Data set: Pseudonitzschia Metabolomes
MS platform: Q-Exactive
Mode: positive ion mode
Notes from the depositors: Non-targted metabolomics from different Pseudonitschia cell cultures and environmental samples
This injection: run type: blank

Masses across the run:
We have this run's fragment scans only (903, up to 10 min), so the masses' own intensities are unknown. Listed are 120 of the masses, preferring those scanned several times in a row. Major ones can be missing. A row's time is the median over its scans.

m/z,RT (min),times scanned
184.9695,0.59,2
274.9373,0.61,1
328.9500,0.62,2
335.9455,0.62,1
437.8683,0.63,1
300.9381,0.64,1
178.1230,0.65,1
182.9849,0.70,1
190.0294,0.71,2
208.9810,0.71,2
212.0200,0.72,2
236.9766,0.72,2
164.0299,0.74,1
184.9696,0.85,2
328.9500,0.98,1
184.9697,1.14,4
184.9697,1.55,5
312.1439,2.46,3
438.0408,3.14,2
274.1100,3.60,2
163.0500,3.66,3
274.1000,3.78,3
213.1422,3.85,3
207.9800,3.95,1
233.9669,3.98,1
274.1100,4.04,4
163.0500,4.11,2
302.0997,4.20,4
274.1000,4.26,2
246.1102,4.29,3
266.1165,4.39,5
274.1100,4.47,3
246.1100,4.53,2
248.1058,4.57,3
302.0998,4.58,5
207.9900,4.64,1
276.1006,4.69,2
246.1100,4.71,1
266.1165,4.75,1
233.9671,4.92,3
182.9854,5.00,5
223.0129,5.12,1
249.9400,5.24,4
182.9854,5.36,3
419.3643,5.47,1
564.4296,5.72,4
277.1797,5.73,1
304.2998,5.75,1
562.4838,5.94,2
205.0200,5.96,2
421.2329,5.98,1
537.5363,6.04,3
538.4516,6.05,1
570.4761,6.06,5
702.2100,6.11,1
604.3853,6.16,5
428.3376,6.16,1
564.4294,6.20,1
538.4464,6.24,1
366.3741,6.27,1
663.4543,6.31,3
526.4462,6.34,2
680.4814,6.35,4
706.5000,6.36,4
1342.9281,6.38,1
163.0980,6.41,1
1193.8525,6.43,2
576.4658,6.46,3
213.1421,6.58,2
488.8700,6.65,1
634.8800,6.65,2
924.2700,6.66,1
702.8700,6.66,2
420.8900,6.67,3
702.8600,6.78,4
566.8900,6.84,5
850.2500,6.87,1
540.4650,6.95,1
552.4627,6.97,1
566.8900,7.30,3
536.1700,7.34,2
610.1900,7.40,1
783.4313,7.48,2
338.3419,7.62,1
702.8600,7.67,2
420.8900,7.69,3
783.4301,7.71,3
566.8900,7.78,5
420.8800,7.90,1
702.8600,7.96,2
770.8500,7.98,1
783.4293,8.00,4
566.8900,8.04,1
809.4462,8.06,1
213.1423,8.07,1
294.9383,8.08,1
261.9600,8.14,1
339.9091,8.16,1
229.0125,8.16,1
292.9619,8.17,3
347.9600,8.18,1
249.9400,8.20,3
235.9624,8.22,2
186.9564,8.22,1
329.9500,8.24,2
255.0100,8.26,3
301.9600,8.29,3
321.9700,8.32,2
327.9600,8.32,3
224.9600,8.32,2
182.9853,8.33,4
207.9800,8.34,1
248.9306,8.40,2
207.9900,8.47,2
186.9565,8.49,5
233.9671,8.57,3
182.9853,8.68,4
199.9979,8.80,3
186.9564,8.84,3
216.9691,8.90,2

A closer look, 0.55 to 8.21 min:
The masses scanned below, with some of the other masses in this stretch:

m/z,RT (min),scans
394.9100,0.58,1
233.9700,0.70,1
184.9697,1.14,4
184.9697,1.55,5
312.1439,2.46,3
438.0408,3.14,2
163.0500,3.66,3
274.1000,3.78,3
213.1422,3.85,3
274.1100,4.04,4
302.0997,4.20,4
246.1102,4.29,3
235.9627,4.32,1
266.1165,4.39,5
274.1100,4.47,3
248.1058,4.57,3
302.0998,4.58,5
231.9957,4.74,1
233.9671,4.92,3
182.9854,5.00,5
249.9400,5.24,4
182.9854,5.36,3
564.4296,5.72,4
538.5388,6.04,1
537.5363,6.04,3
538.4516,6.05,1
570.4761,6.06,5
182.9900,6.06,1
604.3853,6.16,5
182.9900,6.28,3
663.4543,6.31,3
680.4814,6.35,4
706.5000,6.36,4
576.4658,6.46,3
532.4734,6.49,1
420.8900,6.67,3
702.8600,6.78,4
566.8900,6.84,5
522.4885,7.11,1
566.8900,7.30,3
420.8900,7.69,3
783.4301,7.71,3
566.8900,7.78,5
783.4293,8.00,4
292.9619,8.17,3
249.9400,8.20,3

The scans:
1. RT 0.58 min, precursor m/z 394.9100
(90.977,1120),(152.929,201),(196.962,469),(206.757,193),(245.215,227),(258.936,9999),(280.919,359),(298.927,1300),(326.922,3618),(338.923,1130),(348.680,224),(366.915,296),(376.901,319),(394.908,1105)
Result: Likely inorganic or metal-containing ion. Estimated probability 0.65.

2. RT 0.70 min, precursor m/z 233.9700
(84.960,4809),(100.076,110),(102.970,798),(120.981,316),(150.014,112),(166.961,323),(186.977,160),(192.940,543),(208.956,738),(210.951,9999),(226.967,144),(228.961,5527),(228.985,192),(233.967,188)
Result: Likely inorganic or metal-containing ion. Estimated probability 0.80.

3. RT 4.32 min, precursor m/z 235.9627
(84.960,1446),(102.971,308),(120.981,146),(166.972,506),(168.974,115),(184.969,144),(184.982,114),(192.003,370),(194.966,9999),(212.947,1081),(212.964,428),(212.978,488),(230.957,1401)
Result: Likely inorganic or metal-containing ion. Estimated probability 0.80.

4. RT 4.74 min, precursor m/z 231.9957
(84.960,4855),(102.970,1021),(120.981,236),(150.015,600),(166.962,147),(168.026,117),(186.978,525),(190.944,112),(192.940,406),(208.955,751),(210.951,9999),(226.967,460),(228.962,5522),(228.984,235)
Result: Likely inorganic or metal-containing ion. Estimated probability 0.80.

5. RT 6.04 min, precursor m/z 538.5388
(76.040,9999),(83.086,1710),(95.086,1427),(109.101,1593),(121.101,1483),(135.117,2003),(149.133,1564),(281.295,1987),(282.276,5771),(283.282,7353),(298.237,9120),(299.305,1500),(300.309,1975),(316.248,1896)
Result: Ion formula C34H69N2O2+; adduct and structure open. The selected precursor is its M+1 isotope peak.

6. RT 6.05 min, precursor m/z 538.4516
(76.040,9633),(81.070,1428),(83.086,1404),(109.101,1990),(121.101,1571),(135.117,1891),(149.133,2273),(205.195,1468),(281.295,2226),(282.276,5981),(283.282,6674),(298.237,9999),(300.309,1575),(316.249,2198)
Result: Not annotated.

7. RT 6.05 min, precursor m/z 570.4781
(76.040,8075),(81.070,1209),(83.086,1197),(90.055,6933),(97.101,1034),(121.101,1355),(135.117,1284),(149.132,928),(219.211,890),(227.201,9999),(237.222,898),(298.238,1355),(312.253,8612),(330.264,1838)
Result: Not annotated.

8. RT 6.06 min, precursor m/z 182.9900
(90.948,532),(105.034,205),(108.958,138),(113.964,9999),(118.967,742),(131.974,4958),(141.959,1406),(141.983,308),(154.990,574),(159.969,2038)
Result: Likely inorganic or metal-containing ion. Estimated probability 0.80.

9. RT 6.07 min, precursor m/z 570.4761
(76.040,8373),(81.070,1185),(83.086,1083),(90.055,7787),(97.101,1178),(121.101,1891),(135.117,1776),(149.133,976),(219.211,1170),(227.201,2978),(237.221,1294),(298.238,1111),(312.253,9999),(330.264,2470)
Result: Likely formula C33H63NO6 ([M+H]+, ion C33H64NO6+). Estimated probability 0.78. Likely class: Carboxylic acids and derivatives. A better scan would help confirm this.
Ranked candidates for C33H63NO6 [M+H]+: 0.11 COC(=O)CNC(=O)CC(CCCCCCCCCC(C)C)OC(=O)CC(O)CCCCCCCCCC(C)C (in silico); 0.89 not listed
Peaks: 330.264 = C18H36NO4+; 312.253 = C18H34NO3+; 298.238 = C17H32NO3+; 237.221 = C16H29O+; 227.201 = C14H27O2+; 219.211 = C16H27+; 149.133 = C11H17+; 135.117 = C10H15+; 121.101 = C9H13+; 97.101 = C7H13+; 90.055 = C3H8NO2+; 83.086 = C6H11+; 81.070 = C6H9+; 76.040 = C2H6NO2+

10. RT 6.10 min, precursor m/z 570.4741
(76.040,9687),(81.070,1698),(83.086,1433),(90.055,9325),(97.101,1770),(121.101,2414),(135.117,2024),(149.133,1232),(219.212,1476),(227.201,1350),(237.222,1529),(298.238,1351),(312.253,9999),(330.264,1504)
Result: Likely formula C33H63NO6 ([M+H]+, ion C33H64NO6+). Estimated probability 0.83. Likely class: Carboxylic acids and derivatives.
Ranked candidates for C33H63NO6 [M+H]+: 0.14 COC(=O)CNC(=O)CC(CCCCCCCCCC(C)C)OC(=O)CC(O)CCCCCCCCCC(C)C (in silico); 0.03 CC(C)CCCCCCCCCCC(CC(=O)NCC(=O)O)OC(=O)CC(O)CCCCCCCCCC(C)C (in silico); 0.83 not listed
Peaks: 330.264 = C18H36NO4+; 312.253 = C18H34NO3+; 298.238 = C17H32NO3+; 237.222 = C16H29O+; 227.201 = C14H27O2+; 219.212 = C16H27+; 149.133 = C11H17+; 135.117 = C10H15+; 121.101 = C9H13+; 97.101 = C7H13+; 90.055 = C3H8NO2+; 83.086 = C6H11+; 81.070 = C6H9+; 76.040 = C2H6NO2+

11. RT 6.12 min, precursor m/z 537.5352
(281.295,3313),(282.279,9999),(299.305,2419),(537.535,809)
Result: [M+H]+ of C34H68N2O2; a weak lead is N-[2-(hexadecanoylamino)ethyl]hexadecanamide, CCCCCCCCCCCCCCCC(=O)NCCNC(=O)CCCCCCCCCCCCCCC or something close to it. Estimated probability 0.63. Likely class: Fatty Acyls.
Peaks: 537.535 = C34H69N2O2+ precursor; 299.305 = C18H39N2O+; 282.279 = C18H36NO+; 281.295 = C18H37N2+

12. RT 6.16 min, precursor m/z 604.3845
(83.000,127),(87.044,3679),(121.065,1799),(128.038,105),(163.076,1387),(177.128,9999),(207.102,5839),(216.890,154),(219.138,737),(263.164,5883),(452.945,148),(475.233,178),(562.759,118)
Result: [M+NH4]+ of C34H50O8, probably Cc1cc(CCC(=O)OCCOCCOCCOC(=O)CCc2cc(C)c(O)c(C(C)(C)C)c2)cc(C(C)(C)C)c1O. Estimated probability 0.85. Likely class: Benzene and substituted derivatives.
Ranked candidates for C34H50O8 [M+NH4]+: 0.85 Cc1cc(CCC(=O)OCCOCCOCCOC(=O)CCc2cc(C)c(O)c(C(C)(C)C)c2)cc(C(C)(C)C)c1O; 0.15 not listed
Peaks: 263.164 = C16H23O3+; 219.138 = C14H19O2+; 207.102 = C12H15O3+; 177.128 = C12H17O+; 163.076 = C10H11O2+; 121.065 = C8H9O+; 87.044 = C4H7O2+

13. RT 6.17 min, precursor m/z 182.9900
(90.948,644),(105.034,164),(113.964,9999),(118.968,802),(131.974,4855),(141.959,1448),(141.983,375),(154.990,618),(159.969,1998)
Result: Likely inorganic or metal-containing ion. Estimated probability 0.80.

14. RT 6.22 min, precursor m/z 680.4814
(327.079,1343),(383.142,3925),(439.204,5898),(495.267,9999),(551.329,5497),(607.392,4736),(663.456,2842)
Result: [M+NH4]+ of C42H63O4P, probably Tris(2,4-di-tert-butylphenyl)phosphate, CC(C)(C)c1ccc(OP(=O)(Oc2ccc(C(C)(C)C)cc2C(C)(C)C)Oc2ccc(C(C)(C)C)cc2C(C)(C)C)c(C(C)(C)C)c1. Estimated probability 0.84. Likely class: Organic phosphoric acids and derivatives.
Ranked candidates for C42H63O4P [M+NH4]+: 0.84 Tris(2,4-di-tert-butylphenyl)phosphate, CC(C)(C)c1ccc(OP(=O)(Oc2ccc(C(C)(C)C)cc2C(C)(C)C)Oc2ccc(C(C)(C)C)cc2C(C)(C)C)c(C(C)(C)C)c1; 0.16 not listed
Peaks: 663.456 = C42H64O4P+; 607.392 = C38H56O4P+; 551.329 = C34H48O4P+; 495.267 = C30H40O4P+; 439.204 = C26H32O4P+; 383.142 = C22H24O4P+; 327.079 = C18H16O4P+

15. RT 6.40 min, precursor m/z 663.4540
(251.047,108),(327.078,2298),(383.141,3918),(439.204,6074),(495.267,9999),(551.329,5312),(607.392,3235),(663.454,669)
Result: Comes out with scan 14, and together they fit one molecule, C42H63O4P, as [M+NH4]+ there and [M+H]+ here. [M+H]+ of Tris(2,4-di-tert-butylphenyl)phosphate (C42H63O4P); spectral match. CC(C)(C)c1cc(C(C)(C)C)ccc1OP(=O)(Oc1ccc(C(C)(C)C)cc1C(C)(C)C)Oc1ccc(C(C)(C)C)cc1C(C)(C)C Regioisomers cannot be ruled out by MS2. (Organic phosphoric acids and derivatives).
Peaks: 663.454 = C42H64O4P+ precursor; 607.392 = C38H56O4P+; 551.329 = C34H48O4P+; 495.267 = C30H40O4P+; 439.204 = C26H32O4P+; 383.141 = C22H24O4P+

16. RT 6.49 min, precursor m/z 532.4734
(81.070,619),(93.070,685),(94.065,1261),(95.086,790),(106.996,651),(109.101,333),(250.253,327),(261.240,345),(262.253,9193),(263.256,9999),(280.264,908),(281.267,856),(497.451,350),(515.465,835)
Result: Best ion formula, uncertain: C34H62NO3+. Estimated probability 0.74.
Peaks: 280.264 = C18H34NO+; 262.253 = C18H32N+; 95.086 = C7H11+; 94.065 = C6H8N+; 93.070 = C7H9+; 81.070 = C6H9+

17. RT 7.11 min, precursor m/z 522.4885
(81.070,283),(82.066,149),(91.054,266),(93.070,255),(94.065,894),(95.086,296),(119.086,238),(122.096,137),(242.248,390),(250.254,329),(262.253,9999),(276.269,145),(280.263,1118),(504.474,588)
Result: Tentatively the lipid Cer 33:2;O2 (C33H63NO3, [M+H]+). Estimated probability 0.67.
Peaks: 280.263 = C18H34NO+; 262.253 = C18H32N+; 94.065 = C6H8N+

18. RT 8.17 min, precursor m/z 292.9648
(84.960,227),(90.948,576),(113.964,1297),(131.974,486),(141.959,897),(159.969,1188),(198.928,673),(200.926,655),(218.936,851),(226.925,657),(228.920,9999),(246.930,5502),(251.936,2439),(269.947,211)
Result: Likely inorganic or metal-containing ion. Estimated probability 0.80.

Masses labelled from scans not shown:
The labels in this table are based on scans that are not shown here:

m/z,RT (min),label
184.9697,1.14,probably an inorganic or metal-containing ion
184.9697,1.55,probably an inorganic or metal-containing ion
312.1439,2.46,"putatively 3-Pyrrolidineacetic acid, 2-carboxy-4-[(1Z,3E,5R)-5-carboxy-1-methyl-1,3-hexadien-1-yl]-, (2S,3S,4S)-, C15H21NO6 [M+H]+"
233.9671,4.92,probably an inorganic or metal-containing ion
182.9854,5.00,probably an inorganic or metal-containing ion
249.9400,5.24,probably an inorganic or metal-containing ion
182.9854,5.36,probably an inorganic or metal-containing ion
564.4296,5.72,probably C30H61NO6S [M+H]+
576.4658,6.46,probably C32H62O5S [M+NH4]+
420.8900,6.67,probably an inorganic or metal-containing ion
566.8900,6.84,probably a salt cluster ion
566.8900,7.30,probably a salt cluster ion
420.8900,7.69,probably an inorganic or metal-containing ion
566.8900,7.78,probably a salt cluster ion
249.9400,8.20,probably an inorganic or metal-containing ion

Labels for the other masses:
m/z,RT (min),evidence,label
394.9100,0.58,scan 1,probably an inorganic or metal-containing ion
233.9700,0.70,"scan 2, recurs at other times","probably an inorganic or metal-containing ion (perhaps background, or a peak's tail)"
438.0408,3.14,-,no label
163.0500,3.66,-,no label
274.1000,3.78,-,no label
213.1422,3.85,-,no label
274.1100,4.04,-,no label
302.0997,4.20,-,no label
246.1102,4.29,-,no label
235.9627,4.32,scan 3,probably an inorganic or metal-containing ion
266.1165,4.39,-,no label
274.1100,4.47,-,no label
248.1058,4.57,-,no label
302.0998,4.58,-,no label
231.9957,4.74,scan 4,probably an inorganic or metal-containing ion
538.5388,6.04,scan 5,perhaps an isotope peak of C34H69N2O2+
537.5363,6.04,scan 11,"tentatively N-[2-(hexadecanoylamino)ethyl]hexadecanamide or an isomer, C34H68N2O2 [M+H]+, usually a lab contaminant"
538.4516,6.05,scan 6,no label
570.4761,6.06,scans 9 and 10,probably C33H63NO6 [M+H]+
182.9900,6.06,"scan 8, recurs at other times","probably an inorganic or metal-containing ion (perhaps background, or a peak's tail)"
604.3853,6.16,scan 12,"likely Cc1cc(CCC(=O)OCCOCCOCCOC(=O)CCc2cc(C)c(O)c(C(C)(C)C)c2)cc(C(C)(C)C)c1O, C34H50O8 [M+NH4]+, usually a lab contaminant"
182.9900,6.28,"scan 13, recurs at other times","probably an inorganic or metal-containing ion (perhaps background, or a peak's tail)"
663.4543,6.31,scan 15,"putatively Tris(2,4-di-tert-butylphenyl)phosphate, C42H63O4P [M+H]+, usually a lab contaminant"
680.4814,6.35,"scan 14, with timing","probably [M+NH4]+ of the molecule that gives 663.4543 (putatively Tris(2,4-di-tert-butylphenyl)phosphate), usually a lab contaminant"
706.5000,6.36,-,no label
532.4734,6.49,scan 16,tentatively C34H62NO3+
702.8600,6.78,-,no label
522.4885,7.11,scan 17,"tentatively Cer 33:2;O2, C33H63NO3 [M+H]+"
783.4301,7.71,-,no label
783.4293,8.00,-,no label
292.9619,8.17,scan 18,probably an inorganic or metal-containing ion

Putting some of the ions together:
- At 6.31 min, 2 masses probably come from one molecule, putatively Tris(2,4-di-tert-butylphenyl)phosphate (C42H63O4P), usually a lab contaminant: 663.4543 [M+H]+ and 680.4814 [M+NH4]+.